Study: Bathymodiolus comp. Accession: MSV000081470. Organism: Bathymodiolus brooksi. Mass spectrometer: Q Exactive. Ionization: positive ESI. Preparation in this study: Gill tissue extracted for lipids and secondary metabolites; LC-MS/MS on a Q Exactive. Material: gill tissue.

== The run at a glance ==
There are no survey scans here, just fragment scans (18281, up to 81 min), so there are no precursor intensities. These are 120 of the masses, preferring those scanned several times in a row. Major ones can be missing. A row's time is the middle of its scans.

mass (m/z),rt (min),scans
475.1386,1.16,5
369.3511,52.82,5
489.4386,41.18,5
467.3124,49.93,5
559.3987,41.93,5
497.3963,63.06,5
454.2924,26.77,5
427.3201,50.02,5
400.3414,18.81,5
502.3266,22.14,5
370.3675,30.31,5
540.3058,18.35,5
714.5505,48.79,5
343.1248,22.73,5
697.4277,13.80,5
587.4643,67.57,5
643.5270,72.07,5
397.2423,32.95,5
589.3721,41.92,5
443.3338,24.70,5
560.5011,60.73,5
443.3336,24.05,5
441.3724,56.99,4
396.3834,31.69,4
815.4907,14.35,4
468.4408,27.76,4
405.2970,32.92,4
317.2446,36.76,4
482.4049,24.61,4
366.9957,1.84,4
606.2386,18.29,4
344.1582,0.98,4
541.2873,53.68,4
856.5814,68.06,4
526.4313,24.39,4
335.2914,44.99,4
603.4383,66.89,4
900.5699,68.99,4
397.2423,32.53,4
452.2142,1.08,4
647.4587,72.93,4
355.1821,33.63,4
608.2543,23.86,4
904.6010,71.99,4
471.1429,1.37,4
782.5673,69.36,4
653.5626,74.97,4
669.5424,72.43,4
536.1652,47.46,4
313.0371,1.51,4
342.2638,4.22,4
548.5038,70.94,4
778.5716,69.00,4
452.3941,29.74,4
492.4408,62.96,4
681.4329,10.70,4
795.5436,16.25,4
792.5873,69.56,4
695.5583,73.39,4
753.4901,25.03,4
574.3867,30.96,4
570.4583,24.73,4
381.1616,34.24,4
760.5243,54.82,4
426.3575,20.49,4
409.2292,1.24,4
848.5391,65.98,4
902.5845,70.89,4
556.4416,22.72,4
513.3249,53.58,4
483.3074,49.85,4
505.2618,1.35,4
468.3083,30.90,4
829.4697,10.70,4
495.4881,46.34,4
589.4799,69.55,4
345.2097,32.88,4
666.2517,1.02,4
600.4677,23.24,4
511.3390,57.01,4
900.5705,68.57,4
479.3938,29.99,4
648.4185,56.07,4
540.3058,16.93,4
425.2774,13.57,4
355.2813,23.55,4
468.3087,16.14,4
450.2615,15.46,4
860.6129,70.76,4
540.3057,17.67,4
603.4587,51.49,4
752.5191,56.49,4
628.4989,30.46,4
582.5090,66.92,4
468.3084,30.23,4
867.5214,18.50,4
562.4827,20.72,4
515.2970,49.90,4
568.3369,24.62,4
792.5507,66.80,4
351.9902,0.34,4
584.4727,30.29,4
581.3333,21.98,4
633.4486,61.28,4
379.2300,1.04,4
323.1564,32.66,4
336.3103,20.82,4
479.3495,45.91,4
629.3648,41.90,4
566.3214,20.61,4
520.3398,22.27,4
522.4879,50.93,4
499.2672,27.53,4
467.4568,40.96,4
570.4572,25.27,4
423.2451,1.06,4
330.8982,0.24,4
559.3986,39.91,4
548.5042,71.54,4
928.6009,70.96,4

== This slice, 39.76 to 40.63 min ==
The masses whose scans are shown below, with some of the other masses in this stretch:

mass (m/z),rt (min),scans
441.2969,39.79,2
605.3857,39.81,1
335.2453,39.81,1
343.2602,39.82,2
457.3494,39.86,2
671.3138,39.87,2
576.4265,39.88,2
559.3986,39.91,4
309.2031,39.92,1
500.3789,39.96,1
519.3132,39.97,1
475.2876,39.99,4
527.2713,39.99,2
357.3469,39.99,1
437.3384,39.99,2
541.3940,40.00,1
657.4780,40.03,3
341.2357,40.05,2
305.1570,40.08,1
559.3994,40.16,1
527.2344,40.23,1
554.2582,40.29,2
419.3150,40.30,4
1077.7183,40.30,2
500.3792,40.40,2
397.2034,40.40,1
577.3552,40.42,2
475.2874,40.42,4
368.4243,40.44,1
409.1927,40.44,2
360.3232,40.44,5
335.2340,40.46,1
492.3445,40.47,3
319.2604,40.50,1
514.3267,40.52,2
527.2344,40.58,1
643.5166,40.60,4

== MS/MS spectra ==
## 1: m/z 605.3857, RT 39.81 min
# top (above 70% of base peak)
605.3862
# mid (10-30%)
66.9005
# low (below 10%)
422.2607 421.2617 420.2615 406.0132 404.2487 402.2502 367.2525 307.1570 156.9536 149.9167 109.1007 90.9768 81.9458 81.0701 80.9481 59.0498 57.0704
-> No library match. Formula: undetermined. Small ions: 81.0701 C6H9+, 59.0498 C3H7O+, 57.0704 C4H9+.

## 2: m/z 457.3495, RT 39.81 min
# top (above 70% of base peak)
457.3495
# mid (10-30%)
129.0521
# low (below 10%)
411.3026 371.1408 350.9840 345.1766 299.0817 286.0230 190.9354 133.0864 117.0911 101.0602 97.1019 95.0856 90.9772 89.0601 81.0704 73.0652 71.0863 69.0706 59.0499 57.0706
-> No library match. Formula: undetermined. Small ions: 133.0864 C6H13O3+, 117.0911 C6H13O2+, 101.0602 C5H9O2+, 97.1019 C7H13+, 95.0856 C7H11+, 89.0601 C4H9O2+, 81.0704 C6H9+, 73.0652 C4H9O+, 71.0863 C5H11+, 57.0706 C4H9+. Commonly read as 89.0601 (polyethylene glycol unit), though other structures fit.

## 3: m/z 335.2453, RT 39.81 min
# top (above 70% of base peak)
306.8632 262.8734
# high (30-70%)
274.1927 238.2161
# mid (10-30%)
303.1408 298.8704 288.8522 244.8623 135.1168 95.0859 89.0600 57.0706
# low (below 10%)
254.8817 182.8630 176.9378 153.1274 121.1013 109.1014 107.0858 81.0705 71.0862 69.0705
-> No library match. Formula: undetermined. Small ions: 135.1168 C10H15+, 121.1013 C9H13+, 109.1014 C8H13+, 107.0858 C8H11+, 95.0859 C7H11+, 89.0600 C4H9O2+, 71.0862 C5H11+, 69.0705 C5H9+.

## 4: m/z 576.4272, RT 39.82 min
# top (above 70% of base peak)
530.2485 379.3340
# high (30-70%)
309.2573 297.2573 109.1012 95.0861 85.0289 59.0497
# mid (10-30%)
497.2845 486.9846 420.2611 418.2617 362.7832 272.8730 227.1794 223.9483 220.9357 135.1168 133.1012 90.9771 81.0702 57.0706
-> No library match. Formula: undetermined. Small ions: 135.1168 C10H15+, 133.1012 C10H13+, 109.1012 C8H13+, 95.0861 C7H11+, 85.0289 C4H5O2+, 81.0702 C6H9+, 59.0497 C3H7O+.

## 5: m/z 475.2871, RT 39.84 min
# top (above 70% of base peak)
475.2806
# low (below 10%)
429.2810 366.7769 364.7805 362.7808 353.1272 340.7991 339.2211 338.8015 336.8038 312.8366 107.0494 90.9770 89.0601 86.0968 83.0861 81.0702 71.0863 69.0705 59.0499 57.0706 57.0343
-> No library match. Formula: undetermined. Small ions: 107.0494 C7H7O+, 89.0601 C4H9O2+, 86.0968 C5H12N+, 83.0861 C6H11+, 81.0702 C6H9+, 71.0863 C5H11+, 69.0705 C5H9+. Commonly read as 89.0601 (polyethylene glycol unit), 86.0968 (leucine or isoleucine immonium), though other structures fit.

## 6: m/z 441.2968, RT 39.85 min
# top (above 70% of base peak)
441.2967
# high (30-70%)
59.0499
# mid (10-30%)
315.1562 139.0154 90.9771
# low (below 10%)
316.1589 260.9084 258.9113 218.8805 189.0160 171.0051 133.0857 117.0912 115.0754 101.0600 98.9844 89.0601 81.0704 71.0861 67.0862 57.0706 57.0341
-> [M+Na]+ of C26H42O4; a weak lead is Diisononyl phthalate, CC(C)CCCCCCOC(=O)c1ccccc1C(=O)OCCCCCCC(C)C or something close to it.
Peak assignments:
  m/z 441.2967 C26H42NaO4+ (precursor)
  m/z 189.0160 C8H6NaO4+
  m/z 117.0912 C6H13O2+
  m/z 115.0754 C6H11O2+
  m/z 101.0600 C5H9O2+
  m/z 81.0704 C6H9+
  m/z 71.0861 C5H11+
  m/z 59.0499 C3H7O+
  m/z 57.0706 C4H9+
  m/z 57.0341 C3H5O+

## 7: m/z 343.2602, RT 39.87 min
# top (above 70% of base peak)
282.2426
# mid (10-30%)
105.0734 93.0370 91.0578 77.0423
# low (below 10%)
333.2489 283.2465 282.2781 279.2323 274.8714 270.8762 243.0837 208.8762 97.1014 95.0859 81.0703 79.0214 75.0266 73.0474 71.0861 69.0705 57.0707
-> Best ion formula, uncertain: C18H35N2O4+.
Peak assignments:
  m/z 282.2426 C17H32NO2+
  m/z 97.1014 C7H13+
  m/z 95.0859 C7H11+
  m/z 81.0703 C6H9+
  m/z 71.0861 C5H11+
  m/z 69.0705 C5H9+
  m/z 57.0707 C4H9+

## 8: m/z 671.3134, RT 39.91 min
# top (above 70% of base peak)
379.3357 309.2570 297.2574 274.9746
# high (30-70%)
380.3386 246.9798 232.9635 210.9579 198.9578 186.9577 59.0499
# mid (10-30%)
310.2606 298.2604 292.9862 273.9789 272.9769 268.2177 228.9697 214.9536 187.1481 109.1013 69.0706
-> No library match. Formula: undetermined. Small ions: 109.1013 C8H13+.

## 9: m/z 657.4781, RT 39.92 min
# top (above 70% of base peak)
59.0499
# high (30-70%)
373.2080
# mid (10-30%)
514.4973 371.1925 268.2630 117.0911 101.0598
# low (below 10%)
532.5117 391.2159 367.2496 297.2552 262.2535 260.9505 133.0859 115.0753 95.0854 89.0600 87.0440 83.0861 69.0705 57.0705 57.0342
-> [M+H]+ of C33H68O12, probably PPG (11), CC(O)COC(C)COC(C)COC(C)COC(C)COC(C)COC(C)COC(C)COC(C)COC(C)COC(C)CO. Likely class: Organooxygen compounds.
Structure candidates for C33H68O12 [M+H]+, most likely first:
  PPG (11), CC(O)COC(C)COC(C)COC(C)COC(C)COC(C)COC(C)COC(C)COC(C)COC(C)COC(C)CO (0.85)
  not listed (0.15)
Peak assignments:
  m/z 373.2080 C15H33O10+
  m/z 371.1925 C15H31O10+
  m/z 133.0859 C6H13O3+
  m/z 117.0911 C6H13O2+
  m/z 115.0753 C6H11O2+
  m/z 101.0598 C5H9O2+
  m/z 95.0854 C7H11+
  m/z 89.0600 C4H9O2+ (piece *COC(C)CO)
  m/z 87.0440 C4H7O2+
  m/z 83.0861 C6H11+
  m/z 69.0705 C5H9+
  m/z 59.0499 C3H7O+
  m/z 57.0705 C4H9+
  m/z 57.0342 C3H5O+

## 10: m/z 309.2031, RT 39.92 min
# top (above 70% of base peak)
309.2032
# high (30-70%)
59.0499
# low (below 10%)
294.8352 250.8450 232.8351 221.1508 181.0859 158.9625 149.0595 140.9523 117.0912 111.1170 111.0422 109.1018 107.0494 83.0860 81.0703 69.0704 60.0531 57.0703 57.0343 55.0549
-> [M+Na]+ of C16H30O4; a weak lead is 2,2,4-Trimethyl-1,3-pentadienol diisobutyrate, CC(C)C(=O)OCC(C)(C)C(OC(=O)C(C)C)C(C)C or something close to it.
Structure candidates for C16H30O4 [M+Na]+, most likely first:
  2,2,4-Trimethyl-1,3-pentadienol diisobutyrate, CC(C)C(=O)OCC(C)(C)C(OC(=O)C(C)C)C(C)C (0.30)
  not listed (0.70)
Peak assignments:
  m/z 309.2032 C16H30NaO4+ (precursor)
  m/z 221.1508 C12H22NaO2+
  m/z 117.0912 C6H13O2+
  m/z 111.1170 C8H15+
  m/z 111.0422 C4H8NaO2+
  m/z 59.0499 C3H7O+
  m/z 57.0343 C3H5O+

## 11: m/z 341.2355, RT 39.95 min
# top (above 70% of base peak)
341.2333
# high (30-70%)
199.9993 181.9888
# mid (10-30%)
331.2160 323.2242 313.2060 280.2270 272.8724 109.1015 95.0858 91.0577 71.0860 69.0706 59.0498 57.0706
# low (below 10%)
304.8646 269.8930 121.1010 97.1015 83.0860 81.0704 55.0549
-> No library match. Formula: undetermined. Neutral losses: C2H4 to 313.2060. Small ions: 109.1015 C8H13+, 97.1015 C7H13+, 95.0858 C7H11+, 83.0860 C6H11+, 81.0704 C6H9+, 71.0860 C5H11+, 59.0498 C3H7O+, 55.0549 C4H7+.

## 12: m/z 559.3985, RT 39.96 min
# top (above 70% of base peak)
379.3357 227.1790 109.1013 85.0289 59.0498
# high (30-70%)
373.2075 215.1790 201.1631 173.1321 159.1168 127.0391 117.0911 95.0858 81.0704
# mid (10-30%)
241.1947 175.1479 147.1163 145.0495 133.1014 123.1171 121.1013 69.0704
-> Composition C34H55O6+; not identified further. Likely class: Steroids and steroid derivatives.
Peak assignments:
  m/z 215.1790 C16H23+
  m/z 175.1479 C13H19+
  m/z 173.1321 C13H17+
  m/z 159.1168 C12H15+
  m/z 147.1163 C11H15+
  m/z 145.0495 C6H9O4+
  m/z 133.1014 C10H13+
  m/z 127.0391 C6H7O3+
  m/z 123.1171 C9H15+
  m/z 121.1013 C9H13+
  m/z 117.0911 C6H13O2+
  m/z 109.1013 C8H13+
  m/z 95.0858 C7H11+
  m/z 85.0289 C4H5O2+
  m/z 81.0704 C6H9+
  m/z 69.0704 C5H9+
  m/z 59.0498 C3H7O+

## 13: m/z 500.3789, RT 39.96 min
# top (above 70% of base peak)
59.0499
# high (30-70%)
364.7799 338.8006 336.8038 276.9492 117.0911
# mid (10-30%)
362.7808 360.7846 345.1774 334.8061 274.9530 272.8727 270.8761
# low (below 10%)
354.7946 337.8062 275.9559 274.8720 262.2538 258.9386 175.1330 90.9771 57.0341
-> Composition C24H54NO9+; not identified further. Another ion of the same compound would help confirm this. Some main peaks are unassigned, so the spectrum may be mixed.

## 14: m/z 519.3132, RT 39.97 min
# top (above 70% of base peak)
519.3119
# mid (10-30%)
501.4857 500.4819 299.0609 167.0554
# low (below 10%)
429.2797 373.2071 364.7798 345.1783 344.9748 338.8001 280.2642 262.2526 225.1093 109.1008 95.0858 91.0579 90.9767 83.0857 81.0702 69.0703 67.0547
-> Reads as siloxane background ion. A better scan would help confirm this.

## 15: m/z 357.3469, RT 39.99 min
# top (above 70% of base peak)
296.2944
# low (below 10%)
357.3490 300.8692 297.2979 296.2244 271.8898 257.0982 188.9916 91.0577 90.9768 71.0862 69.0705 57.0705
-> Best ion formula, uncertain: C21H45N2O2+.

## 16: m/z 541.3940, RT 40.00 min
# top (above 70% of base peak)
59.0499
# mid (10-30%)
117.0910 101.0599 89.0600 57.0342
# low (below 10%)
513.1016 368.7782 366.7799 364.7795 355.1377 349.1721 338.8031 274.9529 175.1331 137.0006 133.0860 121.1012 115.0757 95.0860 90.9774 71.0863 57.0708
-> [M+H]+ of C27H56O10; best candidate, uncertain: PPG (9), CC(O)COC(C)COC(C)COC(C)COC(C)COC(C)COC(C)COC(C)COC(C)CO. Likely class: Organooxygen compounds.
Structure candidates for C27H56O10 [M+H]+, most likely first:
  PPG (9), CC(O)COC(C)COC(C)COC(C)COC(C)COC(C)COC(C)COC(C)COC(C)CO (0.62)
  not listed (0.38)
Peak assignments:
  m/z 133.0860 C6H13O3+
  m/z 117.0910 C6H13O2+
  m/z 101.0599 C5H9O2+
  m/z 89.0600 C4H9O2+
  m/z 59.0499 C3H7O+
  m/z 57.0708 C4H9+
  m/z 57.0342 C3H5O+

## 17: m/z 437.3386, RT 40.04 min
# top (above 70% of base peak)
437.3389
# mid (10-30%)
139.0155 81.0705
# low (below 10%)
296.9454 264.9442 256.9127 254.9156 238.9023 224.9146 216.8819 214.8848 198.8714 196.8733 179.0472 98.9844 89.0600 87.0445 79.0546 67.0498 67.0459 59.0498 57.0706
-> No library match. Formula: undetermined. Small ions: 89.0600 C4H9O2+, 87.0445 C4H7O2+, 81.0705 C6H9+, 79.0546 C6H7+, 59.0498 C3H7O+.

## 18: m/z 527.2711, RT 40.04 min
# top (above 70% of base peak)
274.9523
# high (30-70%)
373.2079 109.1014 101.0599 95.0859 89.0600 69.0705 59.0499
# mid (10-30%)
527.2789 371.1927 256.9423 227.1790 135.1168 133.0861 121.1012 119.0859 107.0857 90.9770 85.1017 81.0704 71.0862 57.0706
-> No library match. Formula: undetermined. Small ions: 135.1168 C10H15+, 133.0861 C6H13O3+, 121.1012 C9H13+, 119.0859 C9H11+, 109.1014 C8H13+, 107.0857 C8H11+, 101.0599 C5H9O2+, 95.0859 C7H11+, 89.0600 C4H9O2+, 85.1017 C6H13+, 81.0704 C6H9+, 71.0862 C5H11+, 69.0705 C5H9+. Commonly read as 133.0861 (polyethylene glycol unit), 89.0600 (polyethylene glycol unit), though other structures fit.

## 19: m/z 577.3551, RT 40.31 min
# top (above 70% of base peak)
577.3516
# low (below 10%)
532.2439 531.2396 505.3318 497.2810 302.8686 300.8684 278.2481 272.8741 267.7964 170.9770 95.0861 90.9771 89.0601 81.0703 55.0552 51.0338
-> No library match. Formula: undetermined. Small ions: 95.0861 C7H11+, 89.0601 C4H9O2+, 81.0703 C6H9+. Commonly read as 89.0601 (polyethylene glycol unit), though other structures fit.

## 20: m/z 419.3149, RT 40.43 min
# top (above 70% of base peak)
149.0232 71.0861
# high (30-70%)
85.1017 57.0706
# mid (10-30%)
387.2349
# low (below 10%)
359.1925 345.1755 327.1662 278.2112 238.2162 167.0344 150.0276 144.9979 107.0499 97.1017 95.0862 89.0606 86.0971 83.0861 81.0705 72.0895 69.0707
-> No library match. Formula: undetermined. Small ions: 85.1017 C6H13+, 83.0861 C6H11+, 71.0861 C5H11+.

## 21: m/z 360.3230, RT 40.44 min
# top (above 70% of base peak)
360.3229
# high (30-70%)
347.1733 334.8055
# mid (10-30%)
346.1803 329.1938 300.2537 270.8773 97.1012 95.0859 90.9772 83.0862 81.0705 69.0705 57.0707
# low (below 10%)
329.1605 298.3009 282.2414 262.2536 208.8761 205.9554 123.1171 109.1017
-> Composition C22H43NNaO+; not identified further. Another ion of the same compound would help confirm this.

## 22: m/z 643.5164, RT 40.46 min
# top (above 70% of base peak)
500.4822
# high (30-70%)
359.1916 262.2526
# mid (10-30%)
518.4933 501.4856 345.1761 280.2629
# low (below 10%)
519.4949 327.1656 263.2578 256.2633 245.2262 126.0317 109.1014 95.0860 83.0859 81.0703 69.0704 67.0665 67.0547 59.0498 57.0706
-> Composition C36H72N2O5P+; not identified further.

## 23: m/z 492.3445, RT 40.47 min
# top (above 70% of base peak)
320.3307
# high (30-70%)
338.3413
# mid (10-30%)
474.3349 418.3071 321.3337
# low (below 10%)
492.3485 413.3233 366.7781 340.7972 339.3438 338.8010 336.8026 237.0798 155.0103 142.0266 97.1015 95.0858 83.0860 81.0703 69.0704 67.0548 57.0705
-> Composition C25H51NO6P+; not identified further.

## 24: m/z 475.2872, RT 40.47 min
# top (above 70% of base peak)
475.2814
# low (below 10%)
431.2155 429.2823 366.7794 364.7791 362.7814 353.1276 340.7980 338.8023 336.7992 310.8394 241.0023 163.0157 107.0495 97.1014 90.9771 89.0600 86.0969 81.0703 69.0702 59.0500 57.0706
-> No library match. Formula: undetermined. Neutral losses: CH2O2 to 429.2823. Small ions: 107.0495 C7H7O+, 97.1014 C7H13+, 89.0600 C4H9O2+, 86.0969 C5H12N+, 81.0703 C6H9+, 69.0702 C5H9+. Commonly read as 89.0600 (polyethylene glycol unit), 86.0969 (leucine or isoleucine immonium), though other structures fit.

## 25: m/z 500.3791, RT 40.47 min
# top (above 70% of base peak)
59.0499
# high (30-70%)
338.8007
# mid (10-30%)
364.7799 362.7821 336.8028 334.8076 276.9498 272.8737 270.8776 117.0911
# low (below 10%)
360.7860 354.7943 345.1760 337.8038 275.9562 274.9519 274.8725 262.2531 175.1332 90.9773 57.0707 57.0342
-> [M+NH4]+ of C24H50O9: PPG (8), CC(O)COC(C)COC(C)COC(C)COC(C)COC(C)COC(C)COC(C)CO, or an isomer much like it. Some main peaks are unassigned, so the spectrum may be mixed.

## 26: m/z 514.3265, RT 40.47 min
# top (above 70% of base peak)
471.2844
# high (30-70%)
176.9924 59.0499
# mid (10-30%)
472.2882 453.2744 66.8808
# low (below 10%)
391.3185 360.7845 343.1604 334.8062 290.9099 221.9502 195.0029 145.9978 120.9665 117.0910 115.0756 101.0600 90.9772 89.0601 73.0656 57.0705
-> Probably LPE O-20:2, C25H50NO6P, as [M+Na]+.
Peak assignments:
  m/z 471.2844 C23H45NaO6P+
  m/z 453.2744 C23H43NaO5P+
  m/z 176.9924 C3H7NaO5P+
  m/z 145.9978 C2H6NNaO3P+
  m/z 117.0910 C6H13O2+
  m/z 101.0600 C5H9O2+
  m/z 59.0499 C3H7O+

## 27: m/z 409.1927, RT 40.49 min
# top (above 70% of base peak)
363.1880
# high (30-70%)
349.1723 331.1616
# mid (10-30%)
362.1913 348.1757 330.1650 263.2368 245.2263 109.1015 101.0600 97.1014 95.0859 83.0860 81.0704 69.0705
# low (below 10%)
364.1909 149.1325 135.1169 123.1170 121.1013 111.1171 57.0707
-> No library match. Formula: undetermined. Neutral losses: CH2O2 to 363.1880, C2H4O2 to 349.1723. Small ions: 149.1325 C11H17+, 135.1169 C10H15+, 123.1170 C9H15+, 121.1013 C9H13+, 111.1171 C8H15+, 109.1015 C8H13+, 101.0600 C5H9O2+, 97.1014 C7H13+, 95.0859 C7H11+, 83.0860 C6H11+, 81.0704 C6H9+, 69.0705 C5H9+.

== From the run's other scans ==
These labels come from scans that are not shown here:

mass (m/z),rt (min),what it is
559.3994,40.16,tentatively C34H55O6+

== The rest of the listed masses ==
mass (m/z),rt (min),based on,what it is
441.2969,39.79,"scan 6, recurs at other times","tentatively Diisononyl phthalate or an isomer, C26H42O4 [M+Na]+, usually a lab contaminant (perhaps background, or a peak's tail)"
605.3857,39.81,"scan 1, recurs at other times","not assigned (perhaps background, or a peak's tail)"
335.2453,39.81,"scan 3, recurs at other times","not assigned (perhaps background, or a peak's tail)"
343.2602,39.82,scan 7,tentatively C18H35N2O4+
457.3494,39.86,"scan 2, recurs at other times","not assigned (perhaps background, or a peak's tail)"
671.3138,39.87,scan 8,not assigned
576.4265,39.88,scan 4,not assigned
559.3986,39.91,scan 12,C34H55O6+
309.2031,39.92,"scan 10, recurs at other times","tentatively 2,2,4-Trimethyl-1,3-pentadienol diisobutyrate or an isomer, C16H30O4 [M+Na]+, usually a lab contaminant (perhaps background, or a peak's tail)"
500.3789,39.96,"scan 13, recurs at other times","probably C24H54NO9+ (the spectrum may be mixed) (perhaps background, or a peak's tail)"
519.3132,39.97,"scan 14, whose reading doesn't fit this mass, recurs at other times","not assigned (perhaps background, or a peak's tail)"
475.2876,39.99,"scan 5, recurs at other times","not assigned (perhaps background, or a peak's tail)"
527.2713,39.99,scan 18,not assigned
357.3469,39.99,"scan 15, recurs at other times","tentatively C21H45N2O2+ (perhaps background, or a peak's tail)"
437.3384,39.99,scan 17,not assigned
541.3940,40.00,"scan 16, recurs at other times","tentatively PPG (9), C27H56O10 [M+H]+, usually a lab contaminant (perhaps background, or a peak's tail)"
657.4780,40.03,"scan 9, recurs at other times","likely PPG (11), C33H68O12 [M+H]+, usually a lab contaminant (perhaps background, or a peak's tail)"
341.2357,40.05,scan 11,not assigned
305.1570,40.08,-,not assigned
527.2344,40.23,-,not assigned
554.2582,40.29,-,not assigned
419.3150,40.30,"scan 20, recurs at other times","not assigned (perhaps background, or a peak's tail)"
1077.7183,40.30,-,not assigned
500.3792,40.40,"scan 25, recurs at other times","likely PPG (8) or an isomer, C24H50O9 [M+NH4]+ (the spectrum may be mixed), usually a lab contaminant (perhaps background, or a peak's tail)"
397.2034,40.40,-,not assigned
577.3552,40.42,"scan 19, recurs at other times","not assigned (perhaps background, or a peak's tail)"
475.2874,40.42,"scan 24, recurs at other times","not assigned (perhaps background, or a peak's tail)"
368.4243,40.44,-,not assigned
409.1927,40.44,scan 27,not assigned
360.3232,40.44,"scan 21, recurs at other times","probably C22H43NNaO+ (perhaps background, or a peak's tail)"
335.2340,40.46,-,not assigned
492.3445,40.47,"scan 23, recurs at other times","probably C25H51NO6P+ (perhaps background, or a peak's tail)"
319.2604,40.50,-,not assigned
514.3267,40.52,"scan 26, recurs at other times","likely LPE O-20:2, C25H50NO6P [M+Na]+ (perhaps background, or a peak's tail)"
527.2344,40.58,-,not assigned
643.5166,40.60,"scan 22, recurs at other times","probably C36H72N2O5P+ (perhaps background, or a peak's tail)"